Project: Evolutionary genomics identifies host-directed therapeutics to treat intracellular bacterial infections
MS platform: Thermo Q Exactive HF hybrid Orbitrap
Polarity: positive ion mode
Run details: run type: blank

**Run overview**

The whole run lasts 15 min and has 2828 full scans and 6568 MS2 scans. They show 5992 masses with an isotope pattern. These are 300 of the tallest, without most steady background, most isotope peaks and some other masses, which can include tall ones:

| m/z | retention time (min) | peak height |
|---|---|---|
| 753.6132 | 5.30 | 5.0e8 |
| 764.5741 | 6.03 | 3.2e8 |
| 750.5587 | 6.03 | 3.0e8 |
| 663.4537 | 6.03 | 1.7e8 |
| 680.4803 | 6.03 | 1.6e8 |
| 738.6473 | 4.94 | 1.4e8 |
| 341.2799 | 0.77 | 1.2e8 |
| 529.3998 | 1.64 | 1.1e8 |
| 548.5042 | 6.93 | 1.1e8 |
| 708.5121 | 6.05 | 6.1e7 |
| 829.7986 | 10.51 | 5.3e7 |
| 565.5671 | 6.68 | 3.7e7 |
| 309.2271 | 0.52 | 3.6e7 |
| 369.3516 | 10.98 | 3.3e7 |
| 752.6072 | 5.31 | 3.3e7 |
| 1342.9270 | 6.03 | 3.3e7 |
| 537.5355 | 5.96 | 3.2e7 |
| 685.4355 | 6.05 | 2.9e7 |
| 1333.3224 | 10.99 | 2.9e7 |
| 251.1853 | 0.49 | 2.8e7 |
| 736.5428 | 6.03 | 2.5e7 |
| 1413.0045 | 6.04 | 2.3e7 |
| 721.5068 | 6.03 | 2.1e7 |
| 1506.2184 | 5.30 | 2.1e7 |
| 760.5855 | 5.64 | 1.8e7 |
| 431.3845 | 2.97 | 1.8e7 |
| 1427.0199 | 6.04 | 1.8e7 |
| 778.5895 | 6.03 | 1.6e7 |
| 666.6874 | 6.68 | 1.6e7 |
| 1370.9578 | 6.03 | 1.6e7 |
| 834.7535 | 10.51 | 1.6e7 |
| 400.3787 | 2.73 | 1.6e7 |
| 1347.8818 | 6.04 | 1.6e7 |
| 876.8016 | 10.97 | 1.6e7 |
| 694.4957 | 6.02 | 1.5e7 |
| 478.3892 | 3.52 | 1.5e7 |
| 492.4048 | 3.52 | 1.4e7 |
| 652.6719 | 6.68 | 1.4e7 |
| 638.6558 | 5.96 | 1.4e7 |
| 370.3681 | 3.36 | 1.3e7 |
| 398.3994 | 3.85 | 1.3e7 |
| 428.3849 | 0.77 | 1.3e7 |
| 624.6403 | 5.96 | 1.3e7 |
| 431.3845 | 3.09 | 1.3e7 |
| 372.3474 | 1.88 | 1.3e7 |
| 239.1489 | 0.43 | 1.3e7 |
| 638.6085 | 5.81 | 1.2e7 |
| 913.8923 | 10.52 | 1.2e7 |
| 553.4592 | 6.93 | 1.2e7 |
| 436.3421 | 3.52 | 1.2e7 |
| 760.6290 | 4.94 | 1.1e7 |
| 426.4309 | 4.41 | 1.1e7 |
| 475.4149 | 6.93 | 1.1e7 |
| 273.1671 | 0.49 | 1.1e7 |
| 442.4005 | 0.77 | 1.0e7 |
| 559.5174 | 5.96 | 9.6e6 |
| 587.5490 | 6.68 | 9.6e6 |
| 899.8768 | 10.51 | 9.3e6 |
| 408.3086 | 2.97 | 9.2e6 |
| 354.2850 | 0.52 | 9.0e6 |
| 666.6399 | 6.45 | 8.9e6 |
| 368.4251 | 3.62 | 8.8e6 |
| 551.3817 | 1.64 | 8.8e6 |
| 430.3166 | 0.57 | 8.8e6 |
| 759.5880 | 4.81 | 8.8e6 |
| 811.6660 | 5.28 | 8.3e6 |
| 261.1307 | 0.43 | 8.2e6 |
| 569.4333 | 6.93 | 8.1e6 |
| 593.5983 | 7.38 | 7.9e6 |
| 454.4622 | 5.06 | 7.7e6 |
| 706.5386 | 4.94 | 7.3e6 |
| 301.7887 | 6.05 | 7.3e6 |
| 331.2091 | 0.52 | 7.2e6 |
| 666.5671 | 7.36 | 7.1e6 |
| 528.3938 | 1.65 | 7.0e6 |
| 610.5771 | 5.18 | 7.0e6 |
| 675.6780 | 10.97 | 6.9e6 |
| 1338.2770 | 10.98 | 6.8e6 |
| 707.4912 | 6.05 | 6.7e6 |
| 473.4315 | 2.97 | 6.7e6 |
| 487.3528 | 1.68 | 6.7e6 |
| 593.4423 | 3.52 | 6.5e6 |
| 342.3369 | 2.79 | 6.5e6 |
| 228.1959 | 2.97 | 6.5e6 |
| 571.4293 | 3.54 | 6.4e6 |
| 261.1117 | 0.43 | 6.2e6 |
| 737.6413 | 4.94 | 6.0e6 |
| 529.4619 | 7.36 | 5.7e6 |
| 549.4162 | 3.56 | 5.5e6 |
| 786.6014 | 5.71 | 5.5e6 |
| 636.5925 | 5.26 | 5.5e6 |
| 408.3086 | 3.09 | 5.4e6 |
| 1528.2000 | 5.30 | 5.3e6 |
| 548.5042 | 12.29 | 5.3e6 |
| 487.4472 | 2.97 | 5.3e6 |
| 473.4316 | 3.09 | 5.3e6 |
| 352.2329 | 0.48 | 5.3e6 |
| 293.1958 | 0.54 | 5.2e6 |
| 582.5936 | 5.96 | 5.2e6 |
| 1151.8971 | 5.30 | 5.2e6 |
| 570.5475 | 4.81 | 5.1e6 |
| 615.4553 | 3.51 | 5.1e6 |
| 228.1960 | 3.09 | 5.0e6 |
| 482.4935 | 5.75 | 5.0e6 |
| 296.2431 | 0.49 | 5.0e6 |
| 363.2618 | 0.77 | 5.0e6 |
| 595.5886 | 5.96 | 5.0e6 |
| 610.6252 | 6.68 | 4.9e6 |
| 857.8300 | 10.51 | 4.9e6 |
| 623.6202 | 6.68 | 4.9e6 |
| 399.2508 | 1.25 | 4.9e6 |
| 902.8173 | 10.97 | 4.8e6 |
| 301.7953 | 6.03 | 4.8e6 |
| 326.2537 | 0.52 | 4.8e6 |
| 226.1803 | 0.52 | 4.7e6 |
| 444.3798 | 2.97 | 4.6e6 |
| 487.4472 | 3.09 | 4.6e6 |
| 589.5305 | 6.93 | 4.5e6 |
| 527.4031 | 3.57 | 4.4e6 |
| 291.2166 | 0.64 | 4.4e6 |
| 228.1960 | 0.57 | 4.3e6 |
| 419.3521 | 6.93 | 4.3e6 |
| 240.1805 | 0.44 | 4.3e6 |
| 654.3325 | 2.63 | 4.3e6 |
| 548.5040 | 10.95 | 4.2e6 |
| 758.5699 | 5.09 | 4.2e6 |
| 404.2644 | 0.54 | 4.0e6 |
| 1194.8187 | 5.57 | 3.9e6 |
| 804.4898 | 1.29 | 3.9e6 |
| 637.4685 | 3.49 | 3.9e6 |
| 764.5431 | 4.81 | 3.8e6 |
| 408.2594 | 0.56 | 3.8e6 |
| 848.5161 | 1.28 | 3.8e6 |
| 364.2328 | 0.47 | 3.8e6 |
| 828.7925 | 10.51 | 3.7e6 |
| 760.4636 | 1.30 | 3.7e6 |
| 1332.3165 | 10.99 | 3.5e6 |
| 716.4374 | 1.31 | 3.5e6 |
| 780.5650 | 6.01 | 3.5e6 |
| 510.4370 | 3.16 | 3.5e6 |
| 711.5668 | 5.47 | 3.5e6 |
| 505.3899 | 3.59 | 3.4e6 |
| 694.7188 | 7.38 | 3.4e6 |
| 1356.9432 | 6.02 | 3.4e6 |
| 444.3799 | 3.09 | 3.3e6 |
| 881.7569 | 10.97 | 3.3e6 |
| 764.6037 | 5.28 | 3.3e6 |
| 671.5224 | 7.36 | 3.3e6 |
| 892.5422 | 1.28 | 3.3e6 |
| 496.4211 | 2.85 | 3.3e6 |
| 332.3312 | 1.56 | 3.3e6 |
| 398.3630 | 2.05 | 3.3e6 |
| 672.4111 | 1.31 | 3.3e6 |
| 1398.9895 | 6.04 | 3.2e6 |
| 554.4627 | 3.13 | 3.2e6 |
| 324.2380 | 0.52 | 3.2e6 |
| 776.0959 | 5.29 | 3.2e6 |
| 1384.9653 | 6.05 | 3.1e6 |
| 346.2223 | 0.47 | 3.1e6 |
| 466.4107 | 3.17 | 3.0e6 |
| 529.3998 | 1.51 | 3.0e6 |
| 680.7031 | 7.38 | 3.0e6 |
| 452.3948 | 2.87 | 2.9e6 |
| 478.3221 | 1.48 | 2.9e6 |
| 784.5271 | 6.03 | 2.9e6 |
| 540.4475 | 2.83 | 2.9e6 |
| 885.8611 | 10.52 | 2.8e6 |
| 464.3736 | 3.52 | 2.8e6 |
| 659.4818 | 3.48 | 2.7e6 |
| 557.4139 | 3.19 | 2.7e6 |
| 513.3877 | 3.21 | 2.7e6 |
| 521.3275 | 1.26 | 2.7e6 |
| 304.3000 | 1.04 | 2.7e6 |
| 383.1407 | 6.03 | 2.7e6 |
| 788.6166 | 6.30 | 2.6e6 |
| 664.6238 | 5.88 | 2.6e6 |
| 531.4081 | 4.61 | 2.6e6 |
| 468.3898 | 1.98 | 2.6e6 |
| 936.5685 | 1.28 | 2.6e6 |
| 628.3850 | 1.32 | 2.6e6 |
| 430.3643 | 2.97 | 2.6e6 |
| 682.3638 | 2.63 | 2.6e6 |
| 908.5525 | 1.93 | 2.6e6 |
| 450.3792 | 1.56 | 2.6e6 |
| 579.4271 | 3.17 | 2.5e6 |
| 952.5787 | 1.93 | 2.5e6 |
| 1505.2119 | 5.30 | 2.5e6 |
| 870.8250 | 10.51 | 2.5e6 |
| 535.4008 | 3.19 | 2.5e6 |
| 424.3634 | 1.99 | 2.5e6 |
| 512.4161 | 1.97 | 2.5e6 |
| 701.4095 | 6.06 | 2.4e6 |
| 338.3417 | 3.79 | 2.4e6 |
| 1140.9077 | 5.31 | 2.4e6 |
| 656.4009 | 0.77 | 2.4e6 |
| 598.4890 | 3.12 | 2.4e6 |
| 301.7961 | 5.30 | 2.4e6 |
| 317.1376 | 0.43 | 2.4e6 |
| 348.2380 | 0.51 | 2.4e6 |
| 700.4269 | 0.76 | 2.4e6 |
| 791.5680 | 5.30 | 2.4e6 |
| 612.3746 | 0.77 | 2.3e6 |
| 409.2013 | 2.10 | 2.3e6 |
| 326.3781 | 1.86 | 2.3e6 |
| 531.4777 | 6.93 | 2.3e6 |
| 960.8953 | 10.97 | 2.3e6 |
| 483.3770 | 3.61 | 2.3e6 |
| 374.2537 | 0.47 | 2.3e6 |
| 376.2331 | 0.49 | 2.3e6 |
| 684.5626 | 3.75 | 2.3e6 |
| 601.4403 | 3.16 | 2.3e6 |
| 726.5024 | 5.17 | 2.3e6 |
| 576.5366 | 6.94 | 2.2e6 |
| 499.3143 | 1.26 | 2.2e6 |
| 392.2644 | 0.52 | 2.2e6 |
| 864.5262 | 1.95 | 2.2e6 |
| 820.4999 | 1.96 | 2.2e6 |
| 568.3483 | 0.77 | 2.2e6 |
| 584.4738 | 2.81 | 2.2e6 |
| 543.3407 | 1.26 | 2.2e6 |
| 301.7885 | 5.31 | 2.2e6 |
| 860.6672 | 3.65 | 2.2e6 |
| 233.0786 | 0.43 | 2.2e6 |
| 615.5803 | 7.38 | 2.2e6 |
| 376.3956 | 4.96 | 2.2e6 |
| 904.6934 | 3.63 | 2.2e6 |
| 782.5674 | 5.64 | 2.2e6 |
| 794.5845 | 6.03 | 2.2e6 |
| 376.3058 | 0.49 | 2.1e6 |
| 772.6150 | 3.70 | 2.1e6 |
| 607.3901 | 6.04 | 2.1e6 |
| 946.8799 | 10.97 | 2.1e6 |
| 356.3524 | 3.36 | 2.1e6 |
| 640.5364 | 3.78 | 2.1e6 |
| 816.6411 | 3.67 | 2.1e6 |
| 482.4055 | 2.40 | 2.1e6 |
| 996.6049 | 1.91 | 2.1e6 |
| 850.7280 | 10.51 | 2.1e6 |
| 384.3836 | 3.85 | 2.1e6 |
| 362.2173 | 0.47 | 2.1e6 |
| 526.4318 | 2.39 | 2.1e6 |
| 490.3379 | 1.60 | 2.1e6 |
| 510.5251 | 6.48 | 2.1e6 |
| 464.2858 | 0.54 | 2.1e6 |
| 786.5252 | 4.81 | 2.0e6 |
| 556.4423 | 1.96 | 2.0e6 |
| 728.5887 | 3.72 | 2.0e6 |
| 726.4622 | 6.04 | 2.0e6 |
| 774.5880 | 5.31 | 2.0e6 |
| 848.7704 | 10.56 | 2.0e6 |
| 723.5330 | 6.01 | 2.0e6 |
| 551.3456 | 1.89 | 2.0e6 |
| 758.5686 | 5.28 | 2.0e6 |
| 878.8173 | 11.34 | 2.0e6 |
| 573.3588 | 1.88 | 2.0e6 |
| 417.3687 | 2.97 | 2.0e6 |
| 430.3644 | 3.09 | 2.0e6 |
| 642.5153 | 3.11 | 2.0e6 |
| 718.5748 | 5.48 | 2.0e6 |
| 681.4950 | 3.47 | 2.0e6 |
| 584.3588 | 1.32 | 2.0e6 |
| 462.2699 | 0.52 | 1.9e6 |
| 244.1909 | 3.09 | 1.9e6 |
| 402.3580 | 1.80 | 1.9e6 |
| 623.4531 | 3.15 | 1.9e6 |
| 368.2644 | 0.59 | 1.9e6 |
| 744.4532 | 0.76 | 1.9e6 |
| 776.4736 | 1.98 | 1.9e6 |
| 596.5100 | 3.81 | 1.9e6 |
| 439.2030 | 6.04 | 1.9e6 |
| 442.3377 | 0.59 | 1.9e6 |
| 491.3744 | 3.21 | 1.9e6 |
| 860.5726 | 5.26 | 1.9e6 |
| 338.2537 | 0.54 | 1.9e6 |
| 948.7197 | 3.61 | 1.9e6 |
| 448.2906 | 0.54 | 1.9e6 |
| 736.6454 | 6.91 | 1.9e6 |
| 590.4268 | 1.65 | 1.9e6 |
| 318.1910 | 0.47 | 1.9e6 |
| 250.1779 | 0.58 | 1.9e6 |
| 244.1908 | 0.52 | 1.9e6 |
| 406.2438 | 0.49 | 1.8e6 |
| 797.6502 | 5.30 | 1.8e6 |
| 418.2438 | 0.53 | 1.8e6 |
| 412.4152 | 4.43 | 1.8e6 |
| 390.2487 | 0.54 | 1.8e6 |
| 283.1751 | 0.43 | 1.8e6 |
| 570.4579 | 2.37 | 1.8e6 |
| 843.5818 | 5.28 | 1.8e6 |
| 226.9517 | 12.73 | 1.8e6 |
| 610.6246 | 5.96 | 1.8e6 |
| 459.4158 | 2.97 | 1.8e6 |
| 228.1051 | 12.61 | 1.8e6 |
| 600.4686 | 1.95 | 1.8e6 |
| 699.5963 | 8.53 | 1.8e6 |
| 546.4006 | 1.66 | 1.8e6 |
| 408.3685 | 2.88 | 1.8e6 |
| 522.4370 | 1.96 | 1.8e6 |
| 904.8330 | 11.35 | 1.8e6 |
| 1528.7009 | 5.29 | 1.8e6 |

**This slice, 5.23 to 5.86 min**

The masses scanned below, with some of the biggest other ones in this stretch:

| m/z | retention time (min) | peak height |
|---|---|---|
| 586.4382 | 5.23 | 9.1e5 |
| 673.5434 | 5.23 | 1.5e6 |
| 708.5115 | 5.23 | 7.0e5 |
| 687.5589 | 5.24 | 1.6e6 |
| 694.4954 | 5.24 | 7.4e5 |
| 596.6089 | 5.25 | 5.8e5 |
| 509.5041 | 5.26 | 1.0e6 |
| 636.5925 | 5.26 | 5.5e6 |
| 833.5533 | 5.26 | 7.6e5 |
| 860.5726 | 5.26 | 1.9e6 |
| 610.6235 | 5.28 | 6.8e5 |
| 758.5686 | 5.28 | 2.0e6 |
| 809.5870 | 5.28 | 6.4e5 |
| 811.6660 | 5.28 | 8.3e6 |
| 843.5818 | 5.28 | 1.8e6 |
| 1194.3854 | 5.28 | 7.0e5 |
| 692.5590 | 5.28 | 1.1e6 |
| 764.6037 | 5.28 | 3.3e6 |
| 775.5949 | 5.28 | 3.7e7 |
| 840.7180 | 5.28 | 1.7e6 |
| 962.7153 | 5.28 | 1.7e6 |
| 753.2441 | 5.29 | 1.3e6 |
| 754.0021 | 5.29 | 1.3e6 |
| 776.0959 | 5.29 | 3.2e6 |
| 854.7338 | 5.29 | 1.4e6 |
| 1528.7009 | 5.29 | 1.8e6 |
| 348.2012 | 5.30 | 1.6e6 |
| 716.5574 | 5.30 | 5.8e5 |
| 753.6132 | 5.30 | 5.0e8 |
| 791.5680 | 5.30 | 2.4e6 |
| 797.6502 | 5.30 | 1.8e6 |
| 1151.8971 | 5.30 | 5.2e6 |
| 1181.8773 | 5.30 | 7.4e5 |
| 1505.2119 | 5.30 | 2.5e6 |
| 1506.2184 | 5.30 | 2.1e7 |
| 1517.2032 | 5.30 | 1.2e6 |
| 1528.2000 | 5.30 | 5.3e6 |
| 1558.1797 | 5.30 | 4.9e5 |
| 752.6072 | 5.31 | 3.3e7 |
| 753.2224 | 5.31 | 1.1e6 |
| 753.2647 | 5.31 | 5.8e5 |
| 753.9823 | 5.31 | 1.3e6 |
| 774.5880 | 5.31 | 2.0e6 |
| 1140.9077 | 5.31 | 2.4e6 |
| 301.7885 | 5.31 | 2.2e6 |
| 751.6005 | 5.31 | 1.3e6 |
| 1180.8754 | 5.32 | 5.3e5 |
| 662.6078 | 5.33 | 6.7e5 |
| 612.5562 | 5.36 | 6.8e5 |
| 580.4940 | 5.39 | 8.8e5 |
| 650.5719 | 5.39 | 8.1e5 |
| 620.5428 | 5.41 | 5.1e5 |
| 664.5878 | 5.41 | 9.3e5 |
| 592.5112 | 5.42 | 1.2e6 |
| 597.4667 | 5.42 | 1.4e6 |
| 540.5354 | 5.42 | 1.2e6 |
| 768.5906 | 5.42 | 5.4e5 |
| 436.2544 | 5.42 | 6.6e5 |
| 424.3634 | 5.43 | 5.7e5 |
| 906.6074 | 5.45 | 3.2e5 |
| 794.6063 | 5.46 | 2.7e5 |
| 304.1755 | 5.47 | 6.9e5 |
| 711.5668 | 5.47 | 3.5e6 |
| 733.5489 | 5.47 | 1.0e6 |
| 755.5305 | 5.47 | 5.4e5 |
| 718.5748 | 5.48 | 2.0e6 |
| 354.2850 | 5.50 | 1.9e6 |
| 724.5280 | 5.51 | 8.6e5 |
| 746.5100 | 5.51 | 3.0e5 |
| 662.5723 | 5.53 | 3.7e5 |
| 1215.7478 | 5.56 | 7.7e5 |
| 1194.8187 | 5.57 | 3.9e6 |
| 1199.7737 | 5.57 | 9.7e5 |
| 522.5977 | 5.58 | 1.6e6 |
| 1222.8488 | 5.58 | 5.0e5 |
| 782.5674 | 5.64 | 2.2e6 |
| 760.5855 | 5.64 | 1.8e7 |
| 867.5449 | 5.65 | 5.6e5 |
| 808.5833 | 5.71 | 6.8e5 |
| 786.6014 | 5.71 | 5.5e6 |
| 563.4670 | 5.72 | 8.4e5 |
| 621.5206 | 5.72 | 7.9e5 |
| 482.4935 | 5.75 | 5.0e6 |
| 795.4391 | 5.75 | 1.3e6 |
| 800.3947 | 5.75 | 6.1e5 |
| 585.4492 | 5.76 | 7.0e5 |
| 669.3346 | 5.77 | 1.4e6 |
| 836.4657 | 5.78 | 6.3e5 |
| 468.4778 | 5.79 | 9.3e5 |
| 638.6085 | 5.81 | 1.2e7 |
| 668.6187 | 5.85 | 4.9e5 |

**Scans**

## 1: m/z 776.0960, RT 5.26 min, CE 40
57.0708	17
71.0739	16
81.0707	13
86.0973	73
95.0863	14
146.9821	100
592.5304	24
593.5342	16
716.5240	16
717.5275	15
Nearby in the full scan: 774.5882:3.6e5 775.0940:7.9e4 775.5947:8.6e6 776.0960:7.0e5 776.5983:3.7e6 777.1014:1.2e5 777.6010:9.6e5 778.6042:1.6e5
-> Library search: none. Formula: undetermined. Small ions: 95.0863 C7H11+, 86.0973 C5H12N+, 81.0707 C6H9+. Often a marker: 86.0973 (leucine or isoleucine immonium); isomers are possible.

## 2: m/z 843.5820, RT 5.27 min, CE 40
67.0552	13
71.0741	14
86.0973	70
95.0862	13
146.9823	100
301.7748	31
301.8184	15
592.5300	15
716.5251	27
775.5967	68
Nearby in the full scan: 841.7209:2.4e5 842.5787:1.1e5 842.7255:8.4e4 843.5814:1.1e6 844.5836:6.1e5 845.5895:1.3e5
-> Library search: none. Formula: undetermined. Small ions: 95.0862 C7H11+, 86.0973 C5H12N+.

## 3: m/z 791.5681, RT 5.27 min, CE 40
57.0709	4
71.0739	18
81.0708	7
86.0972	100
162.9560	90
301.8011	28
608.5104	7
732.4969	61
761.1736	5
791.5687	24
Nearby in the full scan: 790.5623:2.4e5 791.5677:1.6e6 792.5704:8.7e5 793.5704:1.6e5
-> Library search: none. Formula: undetermined. Small ions: 86.0972 C5H12N+, 81.0708 C6H9+. Often a marker: 86.0972 (leucine or isoleucine immonium); isomers are possible.

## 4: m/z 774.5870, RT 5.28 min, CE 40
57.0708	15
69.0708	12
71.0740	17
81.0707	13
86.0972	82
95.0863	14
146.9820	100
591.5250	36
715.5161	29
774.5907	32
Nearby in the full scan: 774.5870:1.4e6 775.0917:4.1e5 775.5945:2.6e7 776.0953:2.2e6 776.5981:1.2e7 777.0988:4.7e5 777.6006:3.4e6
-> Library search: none. Formula: undetermined. Small ions: 95.0863 C7H11+, 86.0972 C5H12N+, 81.0707 C6H9+, 69.0708 C5H9+. Often a marker: 86.0972 (leucine or isoleucine immonium); isomers are possible.

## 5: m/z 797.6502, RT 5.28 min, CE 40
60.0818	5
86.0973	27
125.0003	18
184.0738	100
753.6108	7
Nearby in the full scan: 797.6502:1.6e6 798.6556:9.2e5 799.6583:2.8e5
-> Ion formula C46H90N2O6P+; adduct and structure open.
Peak assignments:
  60.0818: C3H10N+
  86.0973: C5H12N+
  125.0003: C2H6O4P+
  184.0738: C5H15NO4P+

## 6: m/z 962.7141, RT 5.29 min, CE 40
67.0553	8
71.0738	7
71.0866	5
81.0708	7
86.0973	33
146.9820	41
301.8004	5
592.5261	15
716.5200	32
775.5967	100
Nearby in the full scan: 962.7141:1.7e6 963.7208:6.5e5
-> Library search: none. Formula: undetermined. Small ions: 86.0973 C5H12N+, 81.0708 C6H9+.

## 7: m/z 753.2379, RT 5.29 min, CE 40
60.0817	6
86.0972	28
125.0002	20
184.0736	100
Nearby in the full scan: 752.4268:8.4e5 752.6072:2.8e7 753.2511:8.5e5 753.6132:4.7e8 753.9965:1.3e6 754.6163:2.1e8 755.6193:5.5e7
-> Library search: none. Formula: undetermined. Small ions: 86.0972 C5H12N+, 60.0817 C3H10N+.

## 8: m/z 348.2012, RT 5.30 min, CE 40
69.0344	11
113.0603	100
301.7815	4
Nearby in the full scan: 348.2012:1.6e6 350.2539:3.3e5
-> [M+NH4]+ of C16H26O7; a weak lead is Tetraethylene glycol dimethacrylate, C=C(C)C(=O)OCCOCCOCCOCCOC(=O)C(=C)C or something close to it.
Peak assignments:
  69.0344: C4H5O+
  113.0603: C6H9O2+
Structure candidates for C16H26O7 [M+NH4]+, most likely first:
  Tetraethylene glycol dimethacrylate, C=C(C)C(=O)OCCOCCOCCOCCOC(=O)C(=C)C: 0.33
  C=C(C)C(=O)OCCOCC(OCC)OCCOC(=O)C(=C)C: 0.04
  not listed: 0.63

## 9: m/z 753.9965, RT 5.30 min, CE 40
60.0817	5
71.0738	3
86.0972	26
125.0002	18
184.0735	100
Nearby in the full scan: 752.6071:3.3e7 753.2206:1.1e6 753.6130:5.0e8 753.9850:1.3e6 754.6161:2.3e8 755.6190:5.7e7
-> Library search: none. Formula: undetermined. Small ions: 86.0972 C5H12N+, 60.0817 C3H10N+.

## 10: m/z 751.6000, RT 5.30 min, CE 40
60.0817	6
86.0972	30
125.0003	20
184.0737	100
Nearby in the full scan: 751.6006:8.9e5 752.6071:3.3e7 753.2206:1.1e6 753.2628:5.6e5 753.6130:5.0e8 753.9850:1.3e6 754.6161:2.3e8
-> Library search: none. Formula: undetermined. Small ions: 86.0972 C5H12N+, 60.0817 C3H10N+.

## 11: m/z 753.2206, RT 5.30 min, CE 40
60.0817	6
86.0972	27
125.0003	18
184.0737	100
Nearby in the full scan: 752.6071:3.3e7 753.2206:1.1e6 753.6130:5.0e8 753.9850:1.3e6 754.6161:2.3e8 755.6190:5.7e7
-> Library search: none. Formula: undetermined. Small ions: 86.0972 C5H12N+, 60.0817 C3H10N+. The spectrum may be mixed.

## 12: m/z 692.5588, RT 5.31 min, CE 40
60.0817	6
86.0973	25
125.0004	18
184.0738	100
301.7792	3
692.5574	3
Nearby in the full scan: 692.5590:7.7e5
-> ether phosphatidylcholine; PC O-30:0; C38H78NO7P; [M+H]+. Sum composition; the individual chains are not resolved.
Peak assignments:
  60.0817: C3H10N+
  86.0973: C5H12N+
  125.0004: C2H6O4P+
  184.0738: C5H15NO4P+
  692.5574: C38H79NO7P+ (precursor)

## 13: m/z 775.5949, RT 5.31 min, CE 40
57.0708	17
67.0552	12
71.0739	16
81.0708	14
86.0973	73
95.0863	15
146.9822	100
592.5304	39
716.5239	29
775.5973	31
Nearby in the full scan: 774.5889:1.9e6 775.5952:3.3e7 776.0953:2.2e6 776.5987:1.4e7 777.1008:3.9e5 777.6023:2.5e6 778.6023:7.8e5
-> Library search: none. Formula: undetermined. Small ions: 95.0863 C7H11+, 86.0973 C5H12N+, 81.0708 C6H9+, 67.0552 C5H7+. Often a marker: 86.0973 (leucine or isoleucine immonium); isomers are possible.

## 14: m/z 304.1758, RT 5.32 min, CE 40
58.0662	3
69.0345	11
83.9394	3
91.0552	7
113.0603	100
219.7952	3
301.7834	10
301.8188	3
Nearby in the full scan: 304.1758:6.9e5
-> [M+NH4]+ of C14H22O6, probably C=C(C)C(=O)OCCOCCOCCOC(=O)C(=C)C. Likely class: Carboxylic acids and derivatives.
Peak assignments:
  69.0345: C4H5O+ from *C(=O)C(=C)C
  91.0552: C7H7+
  113.0603: C6H9O2+ from *CCOC(=O)C(=C)C
Structure candidates for C14H22O6 [M+NH4]+, most likely first:
  C=C(C)C(=O)OCCOCCOCCOC(=O)C(=C)C: 0.74
  not listed: 0.26

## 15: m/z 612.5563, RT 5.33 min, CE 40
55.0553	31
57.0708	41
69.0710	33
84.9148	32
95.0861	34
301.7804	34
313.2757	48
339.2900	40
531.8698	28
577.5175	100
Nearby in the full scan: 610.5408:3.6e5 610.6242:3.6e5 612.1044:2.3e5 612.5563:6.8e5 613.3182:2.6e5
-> Ion formula C37H74NO5+; adduct and structure open.

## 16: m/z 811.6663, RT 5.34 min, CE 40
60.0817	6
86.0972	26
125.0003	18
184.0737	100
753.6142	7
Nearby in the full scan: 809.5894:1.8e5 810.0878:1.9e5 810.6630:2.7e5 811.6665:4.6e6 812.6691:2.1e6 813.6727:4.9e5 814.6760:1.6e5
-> Level 3: SM 42:3;O2 | C47H91N2O6P | [M+H]+.
Peak assignments:
  60.0817: C3H10N+
  86.0972: C5H12N+
  125.0003: C2H6O4P+
  184.0737: C5H15NO4P+

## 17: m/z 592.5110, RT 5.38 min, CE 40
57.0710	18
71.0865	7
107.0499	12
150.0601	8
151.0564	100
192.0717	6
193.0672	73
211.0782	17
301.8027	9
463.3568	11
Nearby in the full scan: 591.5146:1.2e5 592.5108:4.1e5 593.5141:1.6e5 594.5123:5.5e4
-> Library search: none. Formula: undetermined. Small ions: 107.0499 C7H7O+, 71.0865 C5H11+.

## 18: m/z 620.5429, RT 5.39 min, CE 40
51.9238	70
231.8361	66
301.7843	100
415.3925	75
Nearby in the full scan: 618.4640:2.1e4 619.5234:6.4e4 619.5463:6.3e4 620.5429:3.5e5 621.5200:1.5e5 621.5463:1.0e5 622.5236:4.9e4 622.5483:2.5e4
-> Likely inorganic or metal-containing ion.

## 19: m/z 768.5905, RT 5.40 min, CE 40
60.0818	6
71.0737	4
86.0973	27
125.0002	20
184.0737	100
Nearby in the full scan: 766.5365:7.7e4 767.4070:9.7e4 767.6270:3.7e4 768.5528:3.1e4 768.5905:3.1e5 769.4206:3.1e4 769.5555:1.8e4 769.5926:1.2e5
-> [M+H]+ of PC O-36:4, C44H82NO7P (rule-based lipid annotation).
Peak assignments:
  60.0818: C3H10N+
  86.0973: C5H12N+
  125.0002: C2H6O4P+
  184.0737: C5H15NO4P+

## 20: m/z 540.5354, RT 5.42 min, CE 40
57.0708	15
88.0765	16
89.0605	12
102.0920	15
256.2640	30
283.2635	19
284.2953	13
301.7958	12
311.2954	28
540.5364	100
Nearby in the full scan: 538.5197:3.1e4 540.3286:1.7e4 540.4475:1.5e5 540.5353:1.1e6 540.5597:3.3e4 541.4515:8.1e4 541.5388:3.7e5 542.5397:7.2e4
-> Ion formula C34H70NO3+; adduct and structure open.

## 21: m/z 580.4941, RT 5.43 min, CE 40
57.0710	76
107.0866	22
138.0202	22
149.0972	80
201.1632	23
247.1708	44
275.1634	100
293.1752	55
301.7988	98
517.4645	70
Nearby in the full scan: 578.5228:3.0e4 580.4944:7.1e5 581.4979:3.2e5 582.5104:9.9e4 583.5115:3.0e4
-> Best ion formula, uncertain: C35H66NO5+. This scan alone may not settle the call.

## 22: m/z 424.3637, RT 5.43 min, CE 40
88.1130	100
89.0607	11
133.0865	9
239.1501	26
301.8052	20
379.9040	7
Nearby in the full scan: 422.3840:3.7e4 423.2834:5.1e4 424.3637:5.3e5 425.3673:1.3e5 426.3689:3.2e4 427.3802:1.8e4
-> Ion formula C22H50NO6+; adduct and structure open.
Peak assignments:
  239.1501: C10H23O6+

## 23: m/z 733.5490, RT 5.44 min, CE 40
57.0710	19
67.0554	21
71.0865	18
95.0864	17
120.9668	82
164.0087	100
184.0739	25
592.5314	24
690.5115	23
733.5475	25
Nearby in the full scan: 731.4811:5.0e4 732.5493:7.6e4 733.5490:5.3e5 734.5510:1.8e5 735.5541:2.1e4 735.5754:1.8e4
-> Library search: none. Formula: undetermined. Small ions: 95.0864 C7H11+.

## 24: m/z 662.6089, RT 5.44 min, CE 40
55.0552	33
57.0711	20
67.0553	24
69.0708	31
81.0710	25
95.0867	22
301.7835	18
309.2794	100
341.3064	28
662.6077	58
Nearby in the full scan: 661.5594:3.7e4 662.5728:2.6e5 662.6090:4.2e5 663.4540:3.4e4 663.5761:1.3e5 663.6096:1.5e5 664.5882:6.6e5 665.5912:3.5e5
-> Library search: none. Formula: undetermined. Small ions: 69.0708 C5H9+.

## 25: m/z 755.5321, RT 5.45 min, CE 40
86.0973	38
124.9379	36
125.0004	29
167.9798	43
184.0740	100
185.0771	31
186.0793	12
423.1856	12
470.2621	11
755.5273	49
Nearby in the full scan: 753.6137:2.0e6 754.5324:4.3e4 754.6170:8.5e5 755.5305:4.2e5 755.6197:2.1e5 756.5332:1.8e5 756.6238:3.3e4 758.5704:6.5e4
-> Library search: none. Formula: undetermined. Small ions: 86.0973 C5H12N+.

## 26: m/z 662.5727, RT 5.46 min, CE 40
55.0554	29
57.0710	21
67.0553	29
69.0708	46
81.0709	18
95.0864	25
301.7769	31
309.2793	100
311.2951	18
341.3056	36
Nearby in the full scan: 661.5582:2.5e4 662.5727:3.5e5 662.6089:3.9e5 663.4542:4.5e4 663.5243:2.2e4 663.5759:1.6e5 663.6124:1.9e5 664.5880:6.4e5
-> Ion formula C41H76NO5+; adduct and structure open. The spectrum may be mixed.
Peak assignments:
  55.0554: C4H7+
  57.0710: C4H9+
  67.0553: C5H7+
  69.0708: C5H9+
  81.0709: C6H9+
  95.0864: C7H11+

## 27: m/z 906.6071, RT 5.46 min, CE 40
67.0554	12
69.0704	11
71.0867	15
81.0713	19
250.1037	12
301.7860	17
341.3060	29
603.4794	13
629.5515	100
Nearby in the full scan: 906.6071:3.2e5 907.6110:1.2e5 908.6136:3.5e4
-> Fragments are those of a phosphatidylinositol. Mass fits PI 38:3, C47H85O13P, as [M+NH4]+.
Peak assignments:
  67.0554: C5H7+
  69.0704: C5H9+
  71.0867: C5H11+
  81.0713: C6H9+
  603.4794: C34H68O6P+

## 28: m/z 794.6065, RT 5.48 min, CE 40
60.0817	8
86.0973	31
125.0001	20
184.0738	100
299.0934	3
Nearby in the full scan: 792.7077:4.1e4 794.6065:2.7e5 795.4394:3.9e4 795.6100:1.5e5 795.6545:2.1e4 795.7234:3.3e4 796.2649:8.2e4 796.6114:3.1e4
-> [M+H]+ of PC O-38:5, C46H84NO7P (rule-based lipid annotation).
Peak assignments:
  60.0817: C3H10N+
  86.0973: C5H12N+
  125.0001: C2H6O4P+
  184.0738: C5H15NO4P+

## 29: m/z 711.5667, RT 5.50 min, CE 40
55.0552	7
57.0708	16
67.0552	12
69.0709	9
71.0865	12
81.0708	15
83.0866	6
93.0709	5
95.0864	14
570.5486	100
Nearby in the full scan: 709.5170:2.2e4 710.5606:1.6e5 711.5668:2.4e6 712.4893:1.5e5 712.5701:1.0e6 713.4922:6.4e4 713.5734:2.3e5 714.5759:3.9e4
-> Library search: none. Ranked ion formulas (unconfirmed): C44H75N2O5+, score 0.22. Small ions: 95.0864 C7H11+, 81.0708 C6H9+, 71.0865 C5H11+, 67.0552 C5H7+.

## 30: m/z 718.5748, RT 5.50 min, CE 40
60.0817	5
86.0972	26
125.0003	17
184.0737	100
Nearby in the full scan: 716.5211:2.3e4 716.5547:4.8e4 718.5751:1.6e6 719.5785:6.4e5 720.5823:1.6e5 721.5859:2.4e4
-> Level 3: PC O-32:1 | C40H80NO7P | [M+H]+. Sum composition; the individual chains are not resolved.
Peak assignments:
  60.0817: C3H10N+
  86.0972: C5H12N+
  125.0003: C2H6O4P+
  184.0737: C5H15NO4P+

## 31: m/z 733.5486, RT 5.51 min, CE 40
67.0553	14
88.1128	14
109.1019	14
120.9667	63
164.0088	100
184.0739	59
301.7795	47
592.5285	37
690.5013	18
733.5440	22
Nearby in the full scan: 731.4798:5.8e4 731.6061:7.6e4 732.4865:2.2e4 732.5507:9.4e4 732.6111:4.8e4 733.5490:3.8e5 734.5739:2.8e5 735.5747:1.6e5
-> Best ion formula, uncertain: C39H78N2O8P+. Another ion of the same compound would help confirm this.

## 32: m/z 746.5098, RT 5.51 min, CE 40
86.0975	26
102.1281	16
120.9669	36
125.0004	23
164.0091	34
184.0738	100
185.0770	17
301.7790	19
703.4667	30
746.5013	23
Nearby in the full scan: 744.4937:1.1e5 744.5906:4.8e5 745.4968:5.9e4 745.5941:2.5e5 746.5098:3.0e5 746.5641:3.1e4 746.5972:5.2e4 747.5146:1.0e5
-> Ion formula C41H74NNaO7P+; adduct and structure open. Likely class: Glycerophospholipids. Another ion of the same compound would help confirm this.
Peak assignments:
  86.0975: C5H12N+
  102.1281: C6H16N+
  164.0091: C2H8NNaO4P+

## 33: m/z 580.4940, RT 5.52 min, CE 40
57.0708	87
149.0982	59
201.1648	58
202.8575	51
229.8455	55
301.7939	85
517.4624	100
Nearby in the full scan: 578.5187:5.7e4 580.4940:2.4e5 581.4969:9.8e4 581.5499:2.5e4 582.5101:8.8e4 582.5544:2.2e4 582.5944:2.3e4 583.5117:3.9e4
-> Best ion formula, uncertain: C35H66NO5+. Some main peaks are unassigned, so the spectrum may be mixed.

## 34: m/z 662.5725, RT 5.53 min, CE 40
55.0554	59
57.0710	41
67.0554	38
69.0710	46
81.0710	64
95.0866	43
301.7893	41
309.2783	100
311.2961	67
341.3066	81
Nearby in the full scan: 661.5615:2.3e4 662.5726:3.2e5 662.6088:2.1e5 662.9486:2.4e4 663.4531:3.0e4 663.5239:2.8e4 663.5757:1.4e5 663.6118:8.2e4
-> Ion formula C41H76NO5+; adduct and structure open.
Peak assignments:
  55.0554: C4H7+
  57.0710: C4H9+
  67.0554: C5H7+
  69.0710: C5H9+
  81.0710: C6H9+
  95.0866: C7H11+
  311.2961: C20H39O2+
  341.3066: C21H41O3+

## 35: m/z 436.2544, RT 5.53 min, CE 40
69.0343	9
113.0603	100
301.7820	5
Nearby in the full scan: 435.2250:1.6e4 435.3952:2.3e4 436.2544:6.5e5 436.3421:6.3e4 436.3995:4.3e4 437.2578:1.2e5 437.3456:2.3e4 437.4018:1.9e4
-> [M+NH4]+ of C20H34O9; best candidate, uncertain: C=C(C)C(=O)OCCOCCOCCOCCOCCOCCOC(=O)C(=C)C.
Peak assignments:
  69.0343: C4H5O+
  113.0603: C6H9O2+
Structure candidates for C20H34O9 [M+NH4]+, most likely first:
  C=C(C)C(=O)OCCOCCOCCOCCOCCOCCOC(=O)C(=C)C: 0.67
  not listed: 0.33

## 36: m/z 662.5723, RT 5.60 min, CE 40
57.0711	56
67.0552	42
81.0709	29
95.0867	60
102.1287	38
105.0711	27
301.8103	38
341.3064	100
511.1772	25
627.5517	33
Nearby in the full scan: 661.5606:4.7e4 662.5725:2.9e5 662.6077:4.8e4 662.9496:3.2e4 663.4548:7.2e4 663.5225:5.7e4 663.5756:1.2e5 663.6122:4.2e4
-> Ion formula C41H76NO5+; adduct and structure open.
Peak assignments:
  57.0711: C4H9+
  67.0552: C5H7+
  81.0709: C6H9+
  95.0867: C7H11+
  105.0711: C8H9+
  341.3064: C21H41O3+

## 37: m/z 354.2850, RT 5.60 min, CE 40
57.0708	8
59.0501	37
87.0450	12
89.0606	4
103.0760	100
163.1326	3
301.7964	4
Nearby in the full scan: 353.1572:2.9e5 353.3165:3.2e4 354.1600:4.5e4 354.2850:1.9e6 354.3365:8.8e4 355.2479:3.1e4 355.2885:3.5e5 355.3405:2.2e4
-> C17H40NO6+; most likely C17H36O6 as [M+NH4]+. No structure assigned. Likely class: Organooxygen compounds.
Peak assignments:
  57.0708: C4H9+
  59.0501: C3H7O+
  87.0450: C4H7O2+
  103.0760: C5H11O2+
Structure candidates for C17H36O6 [M+NH4]+, most likely first:
  CCCCOCCOCCOCOCCOCCOCCCC: 0.38
  not listed: 0.62

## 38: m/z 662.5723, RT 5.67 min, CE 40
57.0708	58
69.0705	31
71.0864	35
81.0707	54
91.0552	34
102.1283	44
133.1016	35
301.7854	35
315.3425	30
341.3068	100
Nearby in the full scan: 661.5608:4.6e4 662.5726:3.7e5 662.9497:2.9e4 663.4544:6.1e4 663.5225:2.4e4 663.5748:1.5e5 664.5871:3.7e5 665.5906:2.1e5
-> Best ion formula, uncertain: C41H76NO5+.
Peak assignments:
  57.0708: C4H9+
  69.0705: C5H9+
  71.0864: C5H11+
  81.0707: C6H9+
  91.0552: C7H7+
  133.1016: C10H13+
  341.3068: C21H41O3+

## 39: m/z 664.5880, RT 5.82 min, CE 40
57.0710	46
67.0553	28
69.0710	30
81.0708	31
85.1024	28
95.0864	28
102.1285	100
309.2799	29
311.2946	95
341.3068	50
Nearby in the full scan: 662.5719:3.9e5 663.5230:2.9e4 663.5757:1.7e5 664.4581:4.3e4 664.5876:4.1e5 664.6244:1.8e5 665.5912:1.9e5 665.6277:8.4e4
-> Best ion formula, uncertain: C41H78NO5+.
Peak assignments:
  57.0710: C4H9+
  67.0553: C5H7+
  69.0710: C5H9+
  81.0708: C6H9+
  85.1024: C6H13+
  95.0864: C7H11+
  309.2799: C20H37O2+
  341.3068: C21H41O3+

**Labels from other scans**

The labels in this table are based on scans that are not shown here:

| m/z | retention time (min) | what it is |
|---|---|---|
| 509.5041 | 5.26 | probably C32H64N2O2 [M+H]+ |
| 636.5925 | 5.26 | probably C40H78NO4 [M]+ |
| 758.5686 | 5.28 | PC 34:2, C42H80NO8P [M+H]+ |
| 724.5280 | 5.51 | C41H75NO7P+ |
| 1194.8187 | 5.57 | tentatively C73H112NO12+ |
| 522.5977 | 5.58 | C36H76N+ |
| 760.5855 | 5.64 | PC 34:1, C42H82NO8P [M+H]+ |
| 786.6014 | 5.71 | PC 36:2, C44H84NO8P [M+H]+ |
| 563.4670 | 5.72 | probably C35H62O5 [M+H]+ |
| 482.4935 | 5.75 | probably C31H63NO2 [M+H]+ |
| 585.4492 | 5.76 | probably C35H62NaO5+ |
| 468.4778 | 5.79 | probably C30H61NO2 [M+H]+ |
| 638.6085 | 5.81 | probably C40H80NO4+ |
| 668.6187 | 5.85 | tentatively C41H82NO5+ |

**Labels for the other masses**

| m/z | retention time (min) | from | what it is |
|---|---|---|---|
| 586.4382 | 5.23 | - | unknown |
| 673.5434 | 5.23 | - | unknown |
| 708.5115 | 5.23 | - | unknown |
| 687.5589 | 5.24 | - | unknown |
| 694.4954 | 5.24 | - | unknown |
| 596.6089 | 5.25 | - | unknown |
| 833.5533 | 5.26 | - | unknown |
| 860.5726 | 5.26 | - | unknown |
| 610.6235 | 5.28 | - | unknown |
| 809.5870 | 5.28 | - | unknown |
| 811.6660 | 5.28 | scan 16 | SM 42:3;O2, C47H91N2O6P [M+H]+ |
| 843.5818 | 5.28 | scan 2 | unknown |
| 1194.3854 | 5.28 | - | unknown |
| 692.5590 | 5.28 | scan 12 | PC O-30:0, C38H78NO7P [M+H]+ |
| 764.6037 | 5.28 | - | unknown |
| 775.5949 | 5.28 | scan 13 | unknown |
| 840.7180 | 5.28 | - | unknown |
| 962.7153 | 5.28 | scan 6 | unknown |
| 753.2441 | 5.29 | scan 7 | unknown |
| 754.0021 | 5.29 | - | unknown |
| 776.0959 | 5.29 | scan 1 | unknown |
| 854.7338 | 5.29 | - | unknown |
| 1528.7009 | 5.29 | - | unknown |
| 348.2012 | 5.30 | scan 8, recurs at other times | tentatively Tetraethylene glycol dimethacrylate or an isomer, C16H26O7 [M+NH4]+, usually a lab contaminant (perhaps background, or a peak's tail) |
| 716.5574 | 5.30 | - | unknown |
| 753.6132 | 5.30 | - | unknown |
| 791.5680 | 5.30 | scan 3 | unknown |
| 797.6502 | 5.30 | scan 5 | C46H90N2O6P+ |
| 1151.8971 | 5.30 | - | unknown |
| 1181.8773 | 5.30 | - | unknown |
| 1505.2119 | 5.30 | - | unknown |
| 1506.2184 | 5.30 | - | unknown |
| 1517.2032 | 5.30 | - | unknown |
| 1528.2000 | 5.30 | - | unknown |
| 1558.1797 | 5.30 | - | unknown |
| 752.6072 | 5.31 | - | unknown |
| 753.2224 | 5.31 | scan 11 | unknown |
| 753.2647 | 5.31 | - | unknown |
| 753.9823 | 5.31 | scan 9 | unknown |
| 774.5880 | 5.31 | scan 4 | unknown |
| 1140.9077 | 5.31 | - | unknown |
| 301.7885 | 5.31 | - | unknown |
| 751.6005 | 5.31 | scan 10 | unknown |
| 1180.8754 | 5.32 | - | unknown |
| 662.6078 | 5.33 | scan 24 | unknown |
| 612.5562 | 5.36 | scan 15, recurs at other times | probably C37H74NO5+ (perhaps background, or a peak's tail) |
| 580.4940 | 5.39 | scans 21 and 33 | tentatively C35H66NO5+ |
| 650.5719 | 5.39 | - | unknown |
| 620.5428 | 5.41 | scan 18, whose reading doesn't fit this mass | unknown |
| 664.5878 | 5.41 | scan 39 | tentatively C41H78NO5+ |
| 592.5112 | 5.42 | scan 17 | unknown |
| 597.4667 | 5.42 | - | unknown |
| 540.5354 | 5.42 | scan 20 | probably C34H70NO3+ |
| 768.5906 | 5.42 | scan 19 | PC O-36:4, C44H82NO7P [M+H]+ |
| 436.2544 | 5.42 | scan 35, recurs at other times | tentatively C=C(C)C(=O)OCCOCCOCCOCCOCCOCCOC(=O)C(=C)C, C20H34O9 [M+NH4]+, usually a lab contaminant (perhaps background, or a peak's tail) |
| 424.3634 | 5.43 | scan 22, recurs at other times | C22H50NO6+ (perhaps background, or a peak's tail) |
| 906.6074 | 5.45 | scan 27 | PI 38:3, C47H85O13P [M+NH4]+ |
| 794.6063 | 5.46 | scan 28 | PC O-38:5, C46H84NO7P [M+H]+ |
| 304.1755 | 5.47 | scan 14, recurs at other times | likely C=C(C)C(=O)OCCOCCOCCOC(=O)C(=C)C, C14H22O6 [M+NH4]+, usually a lab contaminant (perhaps background, or a peak's tail) |
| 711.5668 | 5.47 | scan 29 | unknown |
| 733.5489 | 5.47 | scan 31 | tentatively C39H78N2O8P+ |
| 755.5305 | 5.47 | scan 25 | unknown |
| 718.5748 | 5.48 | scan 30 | PC O-32:1, C40H80NO7P [M+H]+ |
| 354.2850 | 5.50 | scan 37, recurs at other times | probably C17H36O6 [M+NH4]+ (perhaps background, or a peak's tail) |
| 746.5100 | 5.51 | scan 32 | probably C41H74NNaO7P+ |
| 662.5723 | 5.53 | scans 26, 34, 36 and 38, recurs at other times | C41H76NO5+ (the spectrum may be mixed) (perhaps background, or a peak's tail) |
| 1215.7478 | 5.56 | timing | probably [M+K]+ of the molecule that gives 1194.8187 (tentatively C73H108O12) |
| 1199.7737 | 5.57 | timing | probably [M+Na]+ of the molecule that gives 1194.8187 (tentatively C73H108O12) |
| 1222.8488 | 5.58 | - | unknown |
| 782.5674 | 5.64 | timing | probably [M+Na]+ of the molecule that gives 760.5855 (PC 34:1) |
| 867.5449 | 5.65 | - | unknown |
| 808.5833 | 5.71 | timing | probably [M+Na]+ of the molecule that gives 786.6014 (PC 36:2) |
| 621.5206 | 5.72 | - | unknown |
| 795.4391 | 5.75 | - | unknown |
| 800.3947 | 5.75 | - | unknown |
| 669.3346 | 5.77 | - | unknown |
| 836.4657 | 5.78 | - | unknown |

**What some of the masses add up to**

- At 5.57 min, 3 masses probably come from one molecule, C73H108O12: 1194.8187 [M+NH4]+, 1199.7737 [M+Na]+ and 1215.7478 [M+K]+.
- At 5.64 min, 2 masses probably come from one molecule, PC 34:1 (C42H82NO8P): 760.5855 [M+H]+ and 782.5674 [M+Na]+.
- At 5.71 min, 2 masses probably come from one molecule, PC 36:2 (C44H84NO8P): 786.6014 [M+H]+ and 808.5833 [M+Na]+.